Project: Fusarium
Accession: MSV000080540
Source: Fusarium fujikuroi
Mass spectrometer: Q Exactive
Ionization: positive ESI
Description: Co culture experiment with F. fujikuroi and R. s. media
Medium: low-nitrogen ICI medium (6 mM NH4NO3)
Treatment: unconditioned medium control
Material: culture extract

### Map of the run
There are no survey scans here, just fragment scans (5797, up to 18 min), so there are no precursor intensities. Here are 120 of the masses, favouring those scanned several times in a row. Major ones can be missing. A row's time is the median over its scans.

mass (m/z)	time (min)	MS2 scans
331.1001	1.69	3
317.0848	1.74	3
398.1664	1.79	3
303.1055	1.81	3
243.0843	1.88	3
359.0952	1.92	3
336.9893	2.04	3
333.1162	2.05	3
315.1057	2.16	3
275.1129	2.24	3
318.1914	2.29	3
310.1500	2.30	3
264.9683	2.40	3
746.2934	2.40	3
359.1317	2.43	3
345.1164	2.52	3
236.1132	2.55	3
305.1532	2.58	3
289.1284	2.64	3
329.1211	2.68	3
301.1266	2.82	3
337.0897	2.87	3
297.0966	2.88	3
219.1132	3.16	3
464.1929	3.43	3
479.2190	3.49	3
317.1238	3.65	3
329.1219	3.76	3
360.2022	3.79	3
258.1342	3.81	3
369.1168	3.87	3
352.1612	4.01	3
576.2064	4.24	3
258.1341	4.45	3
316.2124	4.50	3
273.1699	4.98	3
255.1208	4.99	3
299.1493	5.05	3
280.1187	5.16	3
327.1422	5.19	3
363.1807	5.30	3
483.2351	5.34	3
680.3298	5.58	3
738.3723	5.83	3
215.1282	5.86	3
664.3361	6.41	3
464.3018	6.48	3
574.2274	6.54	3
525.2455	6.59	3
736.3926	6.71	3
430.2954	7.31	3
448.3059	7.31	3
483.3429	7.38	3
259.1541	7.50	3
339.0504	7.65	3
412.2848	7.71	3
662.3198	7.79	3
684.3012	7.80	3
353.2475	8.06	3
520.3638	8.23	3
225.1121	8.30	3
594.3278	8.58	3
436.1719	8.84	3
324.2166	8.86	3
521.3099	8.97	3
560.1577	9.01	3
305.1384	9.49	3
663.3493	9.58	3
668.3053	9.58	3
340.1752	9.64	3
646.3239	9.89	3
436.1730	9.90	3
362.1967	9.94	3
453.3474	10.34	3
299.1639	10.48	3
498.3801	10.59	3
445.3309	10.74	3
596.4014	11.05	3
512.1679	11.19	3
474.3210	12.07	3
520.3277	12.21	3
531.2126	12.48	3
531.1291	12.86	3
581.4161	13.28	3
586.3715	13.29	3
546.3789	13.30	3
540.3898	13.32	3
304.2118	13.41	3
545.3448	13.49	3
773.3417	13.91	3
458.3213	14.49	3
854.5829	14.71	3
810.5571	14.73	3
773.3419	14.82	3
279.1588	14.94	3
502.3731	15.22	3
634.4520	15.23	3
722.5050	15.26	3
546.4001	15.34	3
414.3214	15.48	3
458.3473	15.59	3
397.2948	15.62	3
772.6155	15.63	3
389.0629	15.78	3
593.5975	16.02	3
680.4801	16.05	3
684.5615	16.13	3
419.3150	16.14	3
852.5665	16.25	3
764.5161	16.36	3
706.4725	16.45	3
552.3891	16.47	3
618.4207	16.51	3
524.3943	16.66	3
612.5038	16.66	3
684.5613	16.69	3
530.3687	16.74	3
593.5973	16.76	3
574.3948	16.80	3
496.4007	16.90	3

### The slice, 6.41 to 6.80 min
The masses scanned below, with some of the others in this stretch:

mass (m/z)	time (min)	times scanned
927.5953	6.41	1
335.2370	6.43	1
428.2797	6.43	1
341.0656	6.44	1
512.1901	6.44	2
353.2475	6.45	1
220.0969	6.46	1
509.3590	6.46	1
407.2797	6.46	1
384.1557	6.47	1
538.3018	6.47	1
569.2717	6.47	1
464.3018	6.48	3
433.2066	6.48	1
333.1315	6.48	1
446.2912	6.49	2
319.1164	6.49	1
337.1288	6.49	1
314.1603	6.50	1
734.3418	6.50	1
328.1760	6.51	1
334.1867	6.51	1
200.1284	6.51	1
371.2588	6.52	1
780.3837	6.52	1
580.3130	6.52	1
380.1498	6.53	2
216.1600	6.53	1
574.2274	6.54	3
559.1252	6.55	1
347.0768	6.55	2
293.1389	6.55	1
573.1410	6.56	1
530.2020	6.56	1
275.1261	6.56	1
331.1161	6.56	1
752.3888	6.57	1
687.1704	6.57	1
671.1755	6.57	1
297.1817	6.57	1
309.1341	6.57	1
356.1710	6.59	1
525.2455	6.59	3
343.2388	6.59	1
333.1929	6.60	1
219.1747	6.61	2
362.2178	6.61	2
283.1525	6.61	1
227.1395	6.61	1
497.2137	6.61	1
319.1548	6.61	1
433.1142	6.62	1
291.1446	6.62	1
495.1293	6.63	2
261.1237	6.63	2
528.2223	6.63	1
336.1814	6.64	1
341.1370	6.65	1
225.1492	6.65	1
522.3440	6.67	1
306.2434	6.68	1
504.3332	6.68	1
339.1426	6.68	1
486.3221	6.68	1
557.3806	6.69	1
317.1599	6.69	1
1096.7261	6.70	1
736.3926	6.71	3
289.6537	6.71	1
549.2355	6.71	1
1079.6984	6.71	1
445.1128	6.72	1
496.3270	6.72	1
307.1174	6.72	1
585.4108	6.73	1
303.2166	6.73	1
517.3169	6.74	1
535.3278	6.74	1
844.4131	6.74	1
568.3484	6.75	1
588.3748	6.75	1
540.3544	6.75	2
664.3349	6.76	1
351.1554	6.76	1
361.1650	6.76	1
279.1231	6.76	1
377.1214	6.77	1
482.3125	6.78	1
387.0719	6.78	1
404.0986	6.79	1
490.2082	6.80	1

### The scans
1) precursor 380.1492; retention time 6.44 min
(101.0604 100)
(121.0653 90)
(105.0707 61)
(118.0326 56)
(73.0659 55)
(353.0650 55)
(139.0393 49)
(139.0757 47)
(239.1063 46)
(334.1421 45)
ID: Best ion formula, uncertain: C22H22NO5+. Possibly formed in the source. (p = 0.77).
Peaks:
  73.0659 = C4H9O+
  101.0604 = C5H9O2+
  105.0707 = C8H9+
  121.0653 = C8H9O+
  139.0393 = C7H7O3+
  139.0757 = C8H11O2+
  239.1063 = C16H15O2+

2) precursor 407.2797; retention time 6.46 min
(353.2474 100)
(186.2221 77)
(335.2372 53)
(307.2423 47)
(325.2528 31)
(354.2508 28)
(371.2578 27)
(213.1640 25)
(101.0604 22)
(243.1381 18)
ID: Tentatively 3-alpha-7-beta-12-keto, CC(CCC(=O)O)C1CCC2C3C(O)CC4CC(O)CCC4(C)C3CC(=O)C12C or a related isomer (C24H38O5, [M+H]+). (p = 0.69).
Possible structures for C24H38O5 [M+H]+ (probability):
  0.27 3-alpha-7-beta-12-keto, CC(CCC(=O)O)C1CCC2C3C(O)CC4CC(O)CCC4(C)C3CC(=O)C12C
  0.73 something else
Peaks:
  101.0604 = C5H9O2+
  213.1640 = C16H21+
  307.2423 = C23H31+
  325.2528 = C23H33O+
  335.2372 = C24H31O+
  353.2474 = C24H33O2+
  371.2578 = C24H35O3+

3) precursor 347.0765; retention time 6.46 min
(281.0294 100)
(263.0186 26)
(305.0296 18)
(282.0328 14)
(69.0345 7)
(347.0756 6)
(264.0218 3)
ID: Precursor ion composition C17H15O8+; no structure assigned.
Peaks:
  69.0345 = C4H5O+
  263.0186 = C12H7O7+
  281.0294 = C12H9O8+
  305.0296 = C14H9O8+
  347.0756 = C17H15O8+ precursor

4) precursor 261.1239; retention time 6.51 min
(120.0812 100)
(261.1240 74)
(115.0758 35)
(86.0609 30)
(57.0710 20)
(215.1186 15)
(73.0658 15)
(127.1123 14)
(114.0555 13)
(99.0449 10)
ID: Ion C14H17N2O3+, likely [M+H]+ of C14H16N2O3; structure open. (p = 0.96). Class: Carboxylic acids and derivatives.
Possible structures for C14H16N2O3 [M+H]+ (probability):
  0.27 cyclo(-L-Phe-D-6-Hyp), O=C1C(Cc2ccccc2)N=C(O)C2(O)CCCN12
  0.25 cyclo(Phe-4-Hyp), O=C1C(Cc2ccccc2)N=C(O)C2CC(O)CN12
  0.04 3S-hydroxylcyclo(S-Pro-S-Phe), O=C1NC(Cc2ccccc2)C(=O)N2C(O)CCC12
  0.03 O=C1NC(Cc2ccccc2)C(=O)N2CCC(O)C12
  0.41 something else
Peaks:
  57.0710 = C4H9+
  73.0658 = C4H9O+
  86.0609 = C4H8NO+
  99.0449 = C5H7O2+
  114.0555 = C5H8NO2+
  115.0758 = C6H11O2+
  120.0812 = C8H10N+
  215.1186 = C13H15N2O+
  261.1240 = C14H17N2O3+ precursor

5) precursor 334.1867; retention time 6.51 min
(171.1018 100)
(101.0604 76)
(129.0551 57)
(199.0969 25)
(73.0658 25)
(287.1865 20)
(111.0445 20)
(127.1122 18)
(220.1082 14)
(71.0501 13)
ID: Best ion formula, uncertain: C15H28NO7+. This spectrum alone may not be enough to confirm it. (p = 0.57).
Peaks:
  71.0501 = C4H7O+
  73.0658 = C4H9O+
  101.0604 = C5H9O2+
  111.0445 = C6H7O2+
  127.1122 = C8H15O+
  129.0551 = C6H9O3+
  171.1018 = C9H15O3+
  199.0969 = C10H15O4+

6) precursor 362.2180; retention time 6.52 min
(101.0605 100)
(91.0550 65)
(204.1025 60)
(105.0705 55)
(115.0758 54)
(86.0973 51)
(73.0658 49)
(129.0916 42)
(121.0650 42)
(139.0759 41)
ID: Low-mass fragments fit 105.0705 C8H9+, 101.0605 C5H9O2+, 91.0550 C7H7+, 86.0973 C5H12N+, 73.0658 C4H9O+. Formula candidates: C17H32NO7+ 0.39.

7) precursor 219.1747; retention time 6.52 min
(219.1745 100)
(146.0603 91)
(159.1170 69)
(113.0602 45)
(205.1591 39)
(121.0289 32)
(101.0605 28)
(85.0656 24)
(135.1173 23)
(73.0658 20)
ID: Best ion formula, uncertain: C15H23O+. This scan alone may not settle the call.

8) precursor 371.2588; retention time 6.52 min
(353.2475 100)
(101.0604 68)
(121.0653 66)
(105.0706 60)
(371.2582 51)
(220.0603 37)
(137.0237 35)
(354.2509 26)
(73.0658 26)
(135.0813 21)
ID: Comes out with scan 2, and together they fit one molecule, C24H38O5, as [M+H]+ there and [M+H-2H2O]+ here. The ion is then C24H35O3+.
Peaks:
  73.0658 = C4H9O+
  101.0604 = C5H9O2+
  105.0706 = C8H9+
  121.0653 = C8H9O+
  135.0813 = C9H11O+
  137.0237 = C7H5O3+
  353.2475 = C24H33O2+
  371.2582 = C24H35O3+ precursor

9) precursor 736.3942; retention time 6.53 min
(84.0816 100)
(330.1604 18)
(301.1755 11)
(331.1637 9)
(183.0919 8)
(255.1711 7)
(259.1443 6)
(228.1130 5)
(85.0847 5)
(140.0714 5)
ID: Low-mass fragments fit 140.0714 C7H10NO2+, 84.0816 C5H10N+.

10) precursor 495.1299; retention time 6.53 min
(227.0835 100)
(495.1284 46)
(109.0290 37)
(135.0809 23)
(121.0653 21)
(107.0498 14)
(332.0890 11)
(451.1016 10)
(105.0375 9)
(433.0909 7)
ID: Low-mass fragments fit 109.0290 C6H5O2+, 107.0498 C7H7O+.

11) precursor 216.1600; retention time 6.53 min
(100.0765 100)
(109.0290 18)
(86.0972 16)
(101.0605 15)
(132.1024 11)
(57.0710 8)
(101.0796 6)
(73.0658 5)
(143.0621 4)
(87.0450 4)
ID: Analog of C10:0 N-Acyl 5-aminovaleric acid (CCCCCCCCCC(=O)NCCCCC(=O)O); mass difference -56.0626, -C4H8. Likely C11H21NO3, observed as [M+H]+. The link is tentative.
Peaks:
  57.0710 = C4H9+
  86.0972 = C5H12N+
  100.0765 = C5H10NO+
  101.0605 = C5H9O2+
  132.1024 = C6H14NO2+

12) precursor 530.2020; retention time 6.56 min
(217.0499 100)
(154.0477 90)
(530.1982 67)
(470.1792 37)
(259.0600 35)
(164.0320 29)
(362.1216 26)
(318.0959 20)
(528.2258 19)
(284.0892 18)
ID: No annotation.

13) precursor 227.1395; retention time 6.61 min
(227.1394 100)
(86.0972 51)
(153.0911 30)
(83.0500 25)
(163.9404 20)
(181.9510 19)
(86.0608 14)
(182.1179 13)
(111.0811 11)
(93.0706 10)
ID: Ion C11H19N2O3+, likely [M+H]+ of C11H18N2O3; structure open. (p = 0.96). Class: Carboxylic acids and derivatives.
Peaks:
  83.0500 = C5H7O+
  86.0608 = C4H8NO+
  86.0972 = C5H12N+
  93.0706 = C7H9+
  111.0811 = C7H11O+
  153.0911 = C9H13O2+
  182.1179 = C10H16NO2+
  227.1394 = C11H19N2O3+ precursor

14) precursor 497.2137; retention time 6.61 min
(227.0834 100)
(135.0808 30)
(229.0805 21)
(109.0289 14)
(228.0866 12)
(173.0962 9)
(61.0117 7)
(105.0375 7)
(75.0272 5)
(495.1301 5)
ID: Formula candidates: C24H37N2O5S2+ 0.09.

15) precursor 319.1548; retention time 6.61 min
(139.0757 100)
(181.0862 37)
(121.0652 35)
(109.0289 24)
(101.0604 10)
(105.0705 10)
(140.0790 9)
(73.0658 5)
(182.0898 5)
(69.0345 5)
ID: Low-mass fragments fit 105.0705 C8H9+, 101.0604 C5H9O2+, 73.0658 C4H9O+. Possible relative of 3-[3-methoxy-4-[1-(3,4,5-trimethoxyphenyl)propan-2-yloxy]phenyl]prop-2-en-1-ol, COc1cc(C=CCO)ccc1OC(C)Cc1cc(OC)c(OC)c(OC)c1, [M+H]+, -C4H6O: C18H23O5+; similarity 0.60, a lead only.

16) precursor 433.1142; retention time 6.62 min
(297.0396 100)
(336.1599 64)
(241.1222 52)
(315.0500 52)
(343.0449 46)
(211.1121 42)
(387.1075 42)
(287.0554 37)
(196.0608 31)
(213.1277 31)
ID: Unknown.

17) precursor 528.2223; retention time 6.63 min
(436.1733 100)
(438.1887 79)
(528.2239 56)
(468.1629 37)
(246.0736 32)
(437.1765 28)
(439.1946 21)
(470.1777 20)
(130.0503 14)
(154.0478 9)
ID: Low-mass fragments fit 130.0503 C5H8NO3+.

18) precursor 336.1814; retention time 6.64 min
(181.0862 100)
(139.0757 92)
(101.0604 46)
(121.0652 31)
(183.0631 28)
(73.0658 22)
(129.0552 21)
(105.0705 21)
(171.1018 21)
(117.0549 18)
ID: Formula candidates: C18H26NO5+ 0.51. Assuming C18H26NO5+: fragments: 181.0862 C10H13O3+, 171.1018 C9H15O3+, 139.0757 C8H11O2+, 129.0552 C6H9O3+, 121.0652 C8H9O+, 117.0549 C5H9O3+, 105.0705 C8H9+, 101.0604 C5H9O2+, 73.0658 C4H9O+.

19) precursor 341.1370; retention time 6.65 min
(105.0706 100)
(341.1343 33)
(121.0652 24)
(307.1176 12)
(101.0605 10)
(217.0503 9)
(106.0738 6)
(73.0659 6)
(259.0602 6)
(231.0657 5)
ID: Low-mass fragments fit 105.0706 C8H9+, 101.0605 C5H9O2+, 73.0659 C4H9O+.

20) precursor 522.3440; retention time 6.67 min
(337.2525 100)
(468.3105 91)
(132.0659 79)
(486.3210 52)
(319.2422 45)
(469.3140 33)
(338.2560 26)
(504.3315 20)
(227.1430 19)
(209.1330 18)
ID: Level 3: related to the [M+H]+ ion of Asp-CA, CC(CCC(=O)NC(CC(=O)O)C(=O)O)C1CCC2C3C(O)CC4CC(O)CCC4(C)C3CC(O)C12C, with +CH2 -O (-1.9793 Da). So [M+H]+ of C29H47NO7. The formula is firmer than the structure.
Peaks:
  132.0659 = C5H10NO3+
  209.1330 = C16H17+
  227.1430 = C16H19O+
  468.3105 = C29H42NO4+
  486.3210 = C29H44NO5+

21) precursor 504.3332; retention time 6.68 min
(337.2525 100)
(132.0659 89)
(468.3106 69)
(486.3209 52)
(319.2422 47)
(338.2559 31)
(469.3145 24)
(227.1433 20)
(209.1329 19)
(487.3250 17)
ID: Appears at about the same time as scan 20, and together they fit one molecule, C29H47NO7, as [M+H]+ there and [M+H-H2O]+ here. That would make the ion C29H46NO6+.
Peaks:
  132.0659 = C5H10NO3+
  209.1329 = C16H17+
  227.1433 = C16H19O+
  337.2525 = C24H33O+
  468.3106 = C29H42NO4+
  486.3209 = C29H44NO5+

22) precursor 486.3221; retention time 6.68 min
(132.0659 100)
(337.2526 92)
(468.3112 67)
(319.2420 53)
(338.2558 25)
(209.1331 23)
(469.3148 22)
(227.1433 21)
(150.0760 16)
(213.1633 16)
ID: Elutes with scan 20, and the two masses fit one molecule, C29H47NO7, as [M+H]+ there and [M+H-2H2O]+ here. So this ion is probably C29H44NO5+.
Peaks:
  132.0659 = C5H10NO3+
  209.1331 = C16H17+
  213.1633 = C16H21+
  227.1433 = C16H19O+
  319.2420 = C24H31+
  337.2526 = C24H33O+
  468.3112 = C29H42NO4+

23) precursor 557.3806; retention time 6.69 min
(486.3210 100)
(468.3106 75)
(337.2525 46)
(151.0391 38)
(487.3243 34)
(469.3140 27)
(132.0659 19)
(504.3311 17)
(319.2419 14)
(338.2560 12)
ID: Ion C29H53N2O8+, likely [M+NH4]+ of C29H49NO8; structure open. (p = 0.90). Class: Steroids and steroid derivatives.
Possible structures for C29H49NO8 [M+NH4]+ (probability):
  0.21 CC(CCC(=O)NCC(=O)OCC(O)CO)C1CCC2C3C(O)CC4CC(O)CCC4(C)C3CC(O)C12C (in silico)
  0.79 something else
Peaks:
  132.0659 = C5H10NO3+
  151.0391 = C8H7O3+
  468.3106 = C29H42NO4+
  486.3210 = C29H44NO5+
  504.3311 = C29H46NO6+

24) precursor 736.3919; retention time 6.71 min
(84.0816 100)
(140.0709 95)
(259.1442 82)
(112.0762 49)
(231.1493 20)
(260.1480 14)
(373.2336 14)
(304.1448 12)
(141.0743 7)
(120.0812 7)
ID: Low-mass fragments fit 120.0812 C8H10N+, 84.0816 C5H10N+.

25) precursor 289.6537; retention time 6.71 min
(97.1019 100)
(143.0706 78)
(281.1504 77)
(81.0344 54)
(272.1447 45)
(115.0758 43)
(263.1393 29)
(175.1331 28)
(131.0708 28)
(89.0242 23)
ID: Low-mass fragments fit 89.0242 C3H5O3+, 81.0344 C5H5O+.

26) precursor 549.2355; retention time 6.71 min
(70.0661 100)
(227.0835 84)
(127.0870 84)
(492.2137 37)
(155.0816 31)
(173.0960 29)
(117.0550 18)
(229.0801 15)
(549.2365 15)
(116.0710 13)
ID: Ion C32H32F3N2O3+; neutral C32H31F3N2O3, RDBE 17; structure open.
Peaks:
  70.0661 = C4H8N+
  116.0710 = C5H10NO2+
  117.0550 = C5H9O3+
  127.0870 = C6H11N2O+
  155.0816 = C7H11N2O2+
  173.0960 = C12H13O+
  492.2137 = C30H29F3NO2+
  549.2365 = C32H32F3N2O3+ precursor

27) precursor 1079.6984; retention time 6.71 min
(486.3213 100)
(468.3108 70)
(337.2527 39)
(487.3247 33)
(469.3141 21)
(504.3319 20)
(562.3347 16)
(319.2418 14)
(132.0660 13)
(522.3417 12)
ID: Comes out with scan 23, and the two masses fit one molecule, C29H49NO8, as [M+NH4]+ there and [2M+H]+ here. That would make the ion C58H99N2O16+.
Possible structures for C29H49NO8 [2M+H]+ (probability):
  0.10 CC(CCC(=O)NCC(=O)OCC(O)CO)C1CCC2C3C(O)CC4CC(O)CCC4(C)C3CC(O)C12C (in silico)
  0.90 something else
Peaks:
  132.0660 = C5H10NO3+
  319.2418 = C24H31+
  337.2527 = C24H33O+
  468.3108 = C29H42NO4+
  486.3213 = C29H44NO5+
  504.3319 = C29H46NO6+

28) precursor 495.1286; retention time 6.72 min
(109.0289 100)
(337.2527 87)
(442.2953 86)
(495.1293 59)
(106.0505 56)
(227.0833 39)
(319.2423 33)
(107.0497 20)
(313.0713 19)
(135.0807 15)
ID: Low-mass fragments fit 109.0289 C6H5O2+, 107.0497 C7H7O+, 106.0505 C3H8NO3+.

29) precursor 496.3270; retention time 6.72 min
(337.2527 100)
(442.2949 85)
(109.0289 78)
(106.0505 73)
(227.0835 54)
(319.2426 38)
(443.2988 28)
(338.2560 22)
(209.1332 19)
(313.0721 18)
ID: Likely Ser-CA, CC(CCC(=O)NC(CO)C(=O)O)C1CCC2C3C(O)CC4CC(O)CCC4(C)C3CC(O)C12C or a close isomer (C27H45NO7, [M+H]+). (p = 0.76). Class: Steroids and steroid derivatives.
Peaks:
  106.0505 = C3H8NO3+
  109.0289 = C6H5O2+
  209.1332 = C16H17+
  319.2426 = C24H31+
  337.2527 = C24H33O+
  442.2949 = C27H40NO4+

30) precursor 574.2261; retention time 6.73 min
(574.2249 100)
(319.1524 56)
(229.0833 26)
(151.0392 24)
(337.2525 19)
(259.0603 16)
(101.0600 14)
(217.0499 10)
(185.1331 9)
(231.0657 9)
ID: Not annotated.

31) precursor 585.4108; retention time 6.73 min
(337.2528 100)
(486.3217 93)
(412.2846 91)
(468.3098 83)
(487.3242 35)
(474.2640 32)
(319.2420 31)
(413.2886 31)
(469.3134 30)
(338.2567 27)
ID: Unknown.

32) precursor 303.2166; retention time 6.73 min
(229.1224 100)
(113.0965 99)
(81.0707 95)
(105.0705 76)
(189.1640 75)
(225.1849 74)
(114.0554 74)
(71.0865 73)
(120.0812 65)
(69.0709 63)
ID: Low-mass fragments fit 120.0812 C8H10N+, 105.0705 C8H9+, 81.0707 C6H9+, 71.0865 C5H11+, 69.0709 C5H9+.

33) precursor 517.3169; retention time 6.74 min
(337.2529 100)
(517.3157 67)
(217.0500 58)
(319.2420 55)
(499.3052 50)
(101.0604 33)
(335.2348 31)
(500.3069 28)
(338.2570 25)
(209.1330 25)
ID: Losses from the precursor: C6H12O6 to 337.2529. Low-mass fragments fit 101.0604 C5H9O2+. Formula candidates: C31H41N4O3+ 0.18.

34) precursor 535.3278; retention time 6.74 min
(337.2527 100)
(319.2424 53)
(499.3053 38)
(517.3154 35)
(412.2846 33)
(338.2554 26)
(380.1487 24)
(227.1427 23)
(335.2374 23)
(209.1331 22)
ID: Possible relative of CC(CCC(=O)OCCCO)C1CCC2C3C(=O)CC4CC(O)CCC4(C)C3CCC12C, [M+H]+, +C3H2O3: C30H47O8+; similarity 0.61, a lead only.

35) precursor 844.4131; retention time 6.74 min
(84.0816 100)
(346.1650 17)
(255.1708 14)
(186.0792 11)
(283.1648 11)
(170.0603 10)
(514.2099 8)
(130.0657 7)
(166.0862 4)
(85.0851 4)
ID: Low-mass fragments fit 130.0657 C9H8N+, 84.0816 C5H10N+.

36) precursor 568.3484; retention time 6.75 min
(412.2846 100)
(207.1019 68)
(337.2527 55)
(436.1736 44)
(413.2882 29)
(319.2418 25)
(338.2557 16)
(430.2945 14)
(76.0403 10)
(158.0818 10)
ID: Low-mass fragments fit 76.0403 C2H6NO2+.

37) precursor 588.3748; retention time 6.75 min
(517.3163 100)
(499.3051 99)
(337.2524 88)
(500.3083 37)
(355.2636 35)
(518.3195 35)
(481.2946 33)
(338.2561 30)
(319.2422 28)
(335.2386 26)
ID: Composition C30H54NO10+; not identified further. (p = 0.97). Class: Steroids and steroid derivatives.
Peaks:
  319.2422 = C24H31+
  499.3051 = C30H43O6+
  517.3163 = C30H45O7+

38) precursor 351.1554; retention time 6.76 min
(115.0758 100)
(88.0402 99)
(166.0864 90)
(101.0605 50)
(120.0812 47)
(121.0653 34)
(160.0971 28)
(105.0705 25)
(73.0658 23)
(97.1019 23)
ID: Low-mass fragments fit 120.0812 C8H10N+, 105.0705 C8H9+, 101.0605 C5H9O2+, 97.1019 C7H13+, 88.0402 C3H6NO2+, 73.0658 C4H9O+. Formula candidates: C17H23N2O6+ 0.42.

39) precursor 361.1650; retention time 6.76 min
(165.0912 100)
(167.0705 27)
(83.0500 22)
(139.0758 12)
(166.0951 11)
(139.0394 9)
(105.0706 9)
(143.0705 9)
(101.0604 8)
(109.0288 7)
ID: Formula candidates: C20H25O6+ 0.78. Assuming C20H25O6+: fragments: 167.0705 C9H11O3+, 165.0912 C10H13O2+, 143.0705 C7H11O3+, 139.0758 C8H11O2+, 139.0394 C7H7O3+, 109.0288 C6H5O2+, 105.0706 C8H9+, 101.0604 C5H9O2+, 83.0500 C5H7O+.

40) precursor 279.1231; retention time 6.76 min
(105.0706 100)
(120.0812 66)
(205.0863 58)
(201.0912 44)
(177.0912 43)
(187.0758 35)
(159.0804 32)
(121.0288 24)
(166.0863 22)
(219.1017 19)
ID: Low-mass fragments fit 120.0812 C8H10N+, 105.0706 C8H9+.

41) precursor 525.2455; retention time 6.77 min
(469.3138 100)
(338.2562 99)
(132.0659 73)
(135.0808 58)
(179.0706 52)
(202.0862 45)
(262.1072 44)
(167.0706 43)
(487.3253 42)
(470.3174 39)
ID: Low-mass fragments fit 132.0659 C5H10NO3+.

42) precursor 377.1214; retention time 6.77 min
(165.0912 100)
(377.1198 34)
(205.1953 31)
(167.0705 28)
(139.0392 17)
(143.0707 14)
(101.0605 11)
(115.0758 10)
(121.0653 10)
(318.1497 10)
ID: Low-mass fragments fit 101.0605 C5H9O2+.

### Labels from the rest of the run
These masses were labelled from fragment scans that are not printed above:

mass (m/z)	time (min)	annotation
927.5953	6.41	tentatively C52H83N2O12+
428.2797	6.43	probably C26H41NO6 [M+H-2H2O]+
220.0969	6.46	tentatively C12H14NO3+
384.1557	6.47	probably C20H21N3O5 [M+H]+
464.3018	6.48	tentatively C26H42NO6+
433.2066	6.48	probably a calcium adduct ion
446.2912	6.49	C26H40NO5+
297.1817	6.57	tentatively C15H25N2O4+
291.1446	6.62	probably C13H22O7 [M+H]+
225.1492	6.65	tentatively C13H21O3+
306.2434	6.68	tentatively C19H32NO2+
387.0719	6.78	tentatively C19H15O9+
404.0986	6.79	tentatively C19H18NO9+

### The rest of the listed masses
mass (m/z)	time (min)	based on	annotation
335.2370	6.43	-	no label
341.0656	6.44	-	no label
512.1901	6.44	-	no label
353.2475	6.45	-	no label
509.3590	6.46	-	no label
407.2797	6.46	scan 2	tentatively 3-alpha-7-beta-12-keto or an isomer, C24H38O5 [M+H]+
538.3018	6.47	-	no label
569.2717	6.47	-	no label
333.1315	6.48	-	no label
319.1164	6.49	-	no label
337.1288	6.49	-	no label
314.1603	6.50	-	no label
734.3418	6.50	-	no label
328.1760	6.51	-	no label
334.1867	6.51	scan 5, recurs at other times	tentatively C15H28NO7+ (perhaps background, or a peak's tail)
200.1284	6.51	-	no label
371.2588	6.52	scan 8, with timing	probably [M+H-2H2O]+ of the molecule that gives 407.2797 (tentatively 3-alpha-7-beta-12-keto or an isomer)
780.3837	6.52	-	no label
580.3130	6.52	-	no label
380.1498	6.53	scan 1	tentatively C22H22NO5+
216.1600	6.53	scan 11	probably C11H21NO3 [M+H]+
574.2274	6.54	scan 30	no label
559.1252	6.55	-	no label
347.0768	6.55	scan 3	C17H15O8+
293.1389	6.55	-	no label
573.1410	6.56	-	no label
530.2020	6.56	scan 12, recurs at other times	no label (perhaps background, or a peak's tail)
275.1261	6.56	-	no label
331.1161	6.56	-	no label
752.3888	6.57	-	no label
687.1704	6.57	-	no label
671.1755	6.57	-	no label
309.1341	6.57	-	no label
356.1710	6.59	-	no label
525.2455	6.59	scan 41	no label
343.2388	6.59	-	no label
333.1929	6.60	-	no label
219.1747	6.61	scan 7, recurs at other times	tentatively C15H23O+ (perhaps background, or a peak's tail)
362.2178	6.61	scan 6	no label
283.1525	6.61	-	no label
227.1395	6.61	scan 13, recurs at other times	probably C11H18N2O3 [M+H]+ (perhaps background, or a peak's tail)
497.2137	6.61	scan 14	no label
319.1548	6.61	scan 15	no label
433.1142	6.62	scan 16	no label
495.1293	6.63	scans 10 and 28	no label
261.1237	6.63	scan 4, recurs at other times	probably C14H16N2O3 [M+H]+ (perhaps background, or a peak's tail)
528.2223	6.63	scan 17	no label
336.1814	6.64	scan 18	no label
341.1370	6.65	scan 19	no label
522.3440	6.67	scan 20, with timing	probably [M+H-H2O]+ of the molecule that gives 557.3806 (C29H49NO8)
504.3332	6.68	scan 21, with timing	probably [M+H-2H2O]+ of the molecule that gives 557.3806 (C29H49NO8)
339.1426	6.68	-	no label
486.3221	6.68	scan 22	C29H44NO5+
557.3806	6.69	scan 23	probably C29H49NO8 [M+NH4]+
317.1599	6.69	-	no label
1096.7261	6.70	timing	probably [2M+NH4]+ of the molecule that gives 557.3806 (C29H49NO8)
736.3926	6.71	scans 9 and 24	no label
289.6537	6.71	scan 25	no label
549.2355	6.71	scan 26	C32H32F3N2O3+
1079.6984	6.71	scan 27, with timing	probably [2M+H]+ of the molecule that gives 557.3806 (C29H49NO8)
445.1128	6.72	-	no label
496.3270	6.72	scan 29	likely Ser-CA or an isomer, C27H45NO7 [M+H]+
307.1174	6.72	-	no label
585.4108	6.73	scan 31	no label
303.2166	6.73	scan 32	no label
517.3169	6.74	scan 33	no label
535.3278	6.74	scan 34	no label
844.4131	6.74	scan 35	no label
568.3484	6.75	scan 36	no label
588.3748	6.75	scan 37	C30H54NO10+
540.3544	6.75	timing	probably [M+H]+ of the molecule that gives 557.3806 (C29H49NO8)
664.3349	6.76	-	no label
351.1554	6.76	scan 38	no label
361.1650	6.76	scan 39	no label
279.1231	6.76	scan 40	no label
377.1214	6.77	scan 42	no label
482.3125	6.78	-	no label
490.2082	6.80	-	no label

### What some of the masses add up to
- At 6.46 min, 2 masses probably come from one molecule, tentatively 3-alpha-7-beta-12-keto or an isomer (C24H38O5): 407.2797 [M+H]+ and 371.2588 [M+H-2H2O]+.
- At 6.69 min, 6 masses probably come from one molecule, C29H49NO8: 557.3806 [M+NH4]+, 540.3544 [M+H]+, 522.3440 [M+H-H2O]+, 504.3332 [M+H-2H2O]+, 1079.6984 [2M+H]+ and 1096.7261 [2M+NH4]+.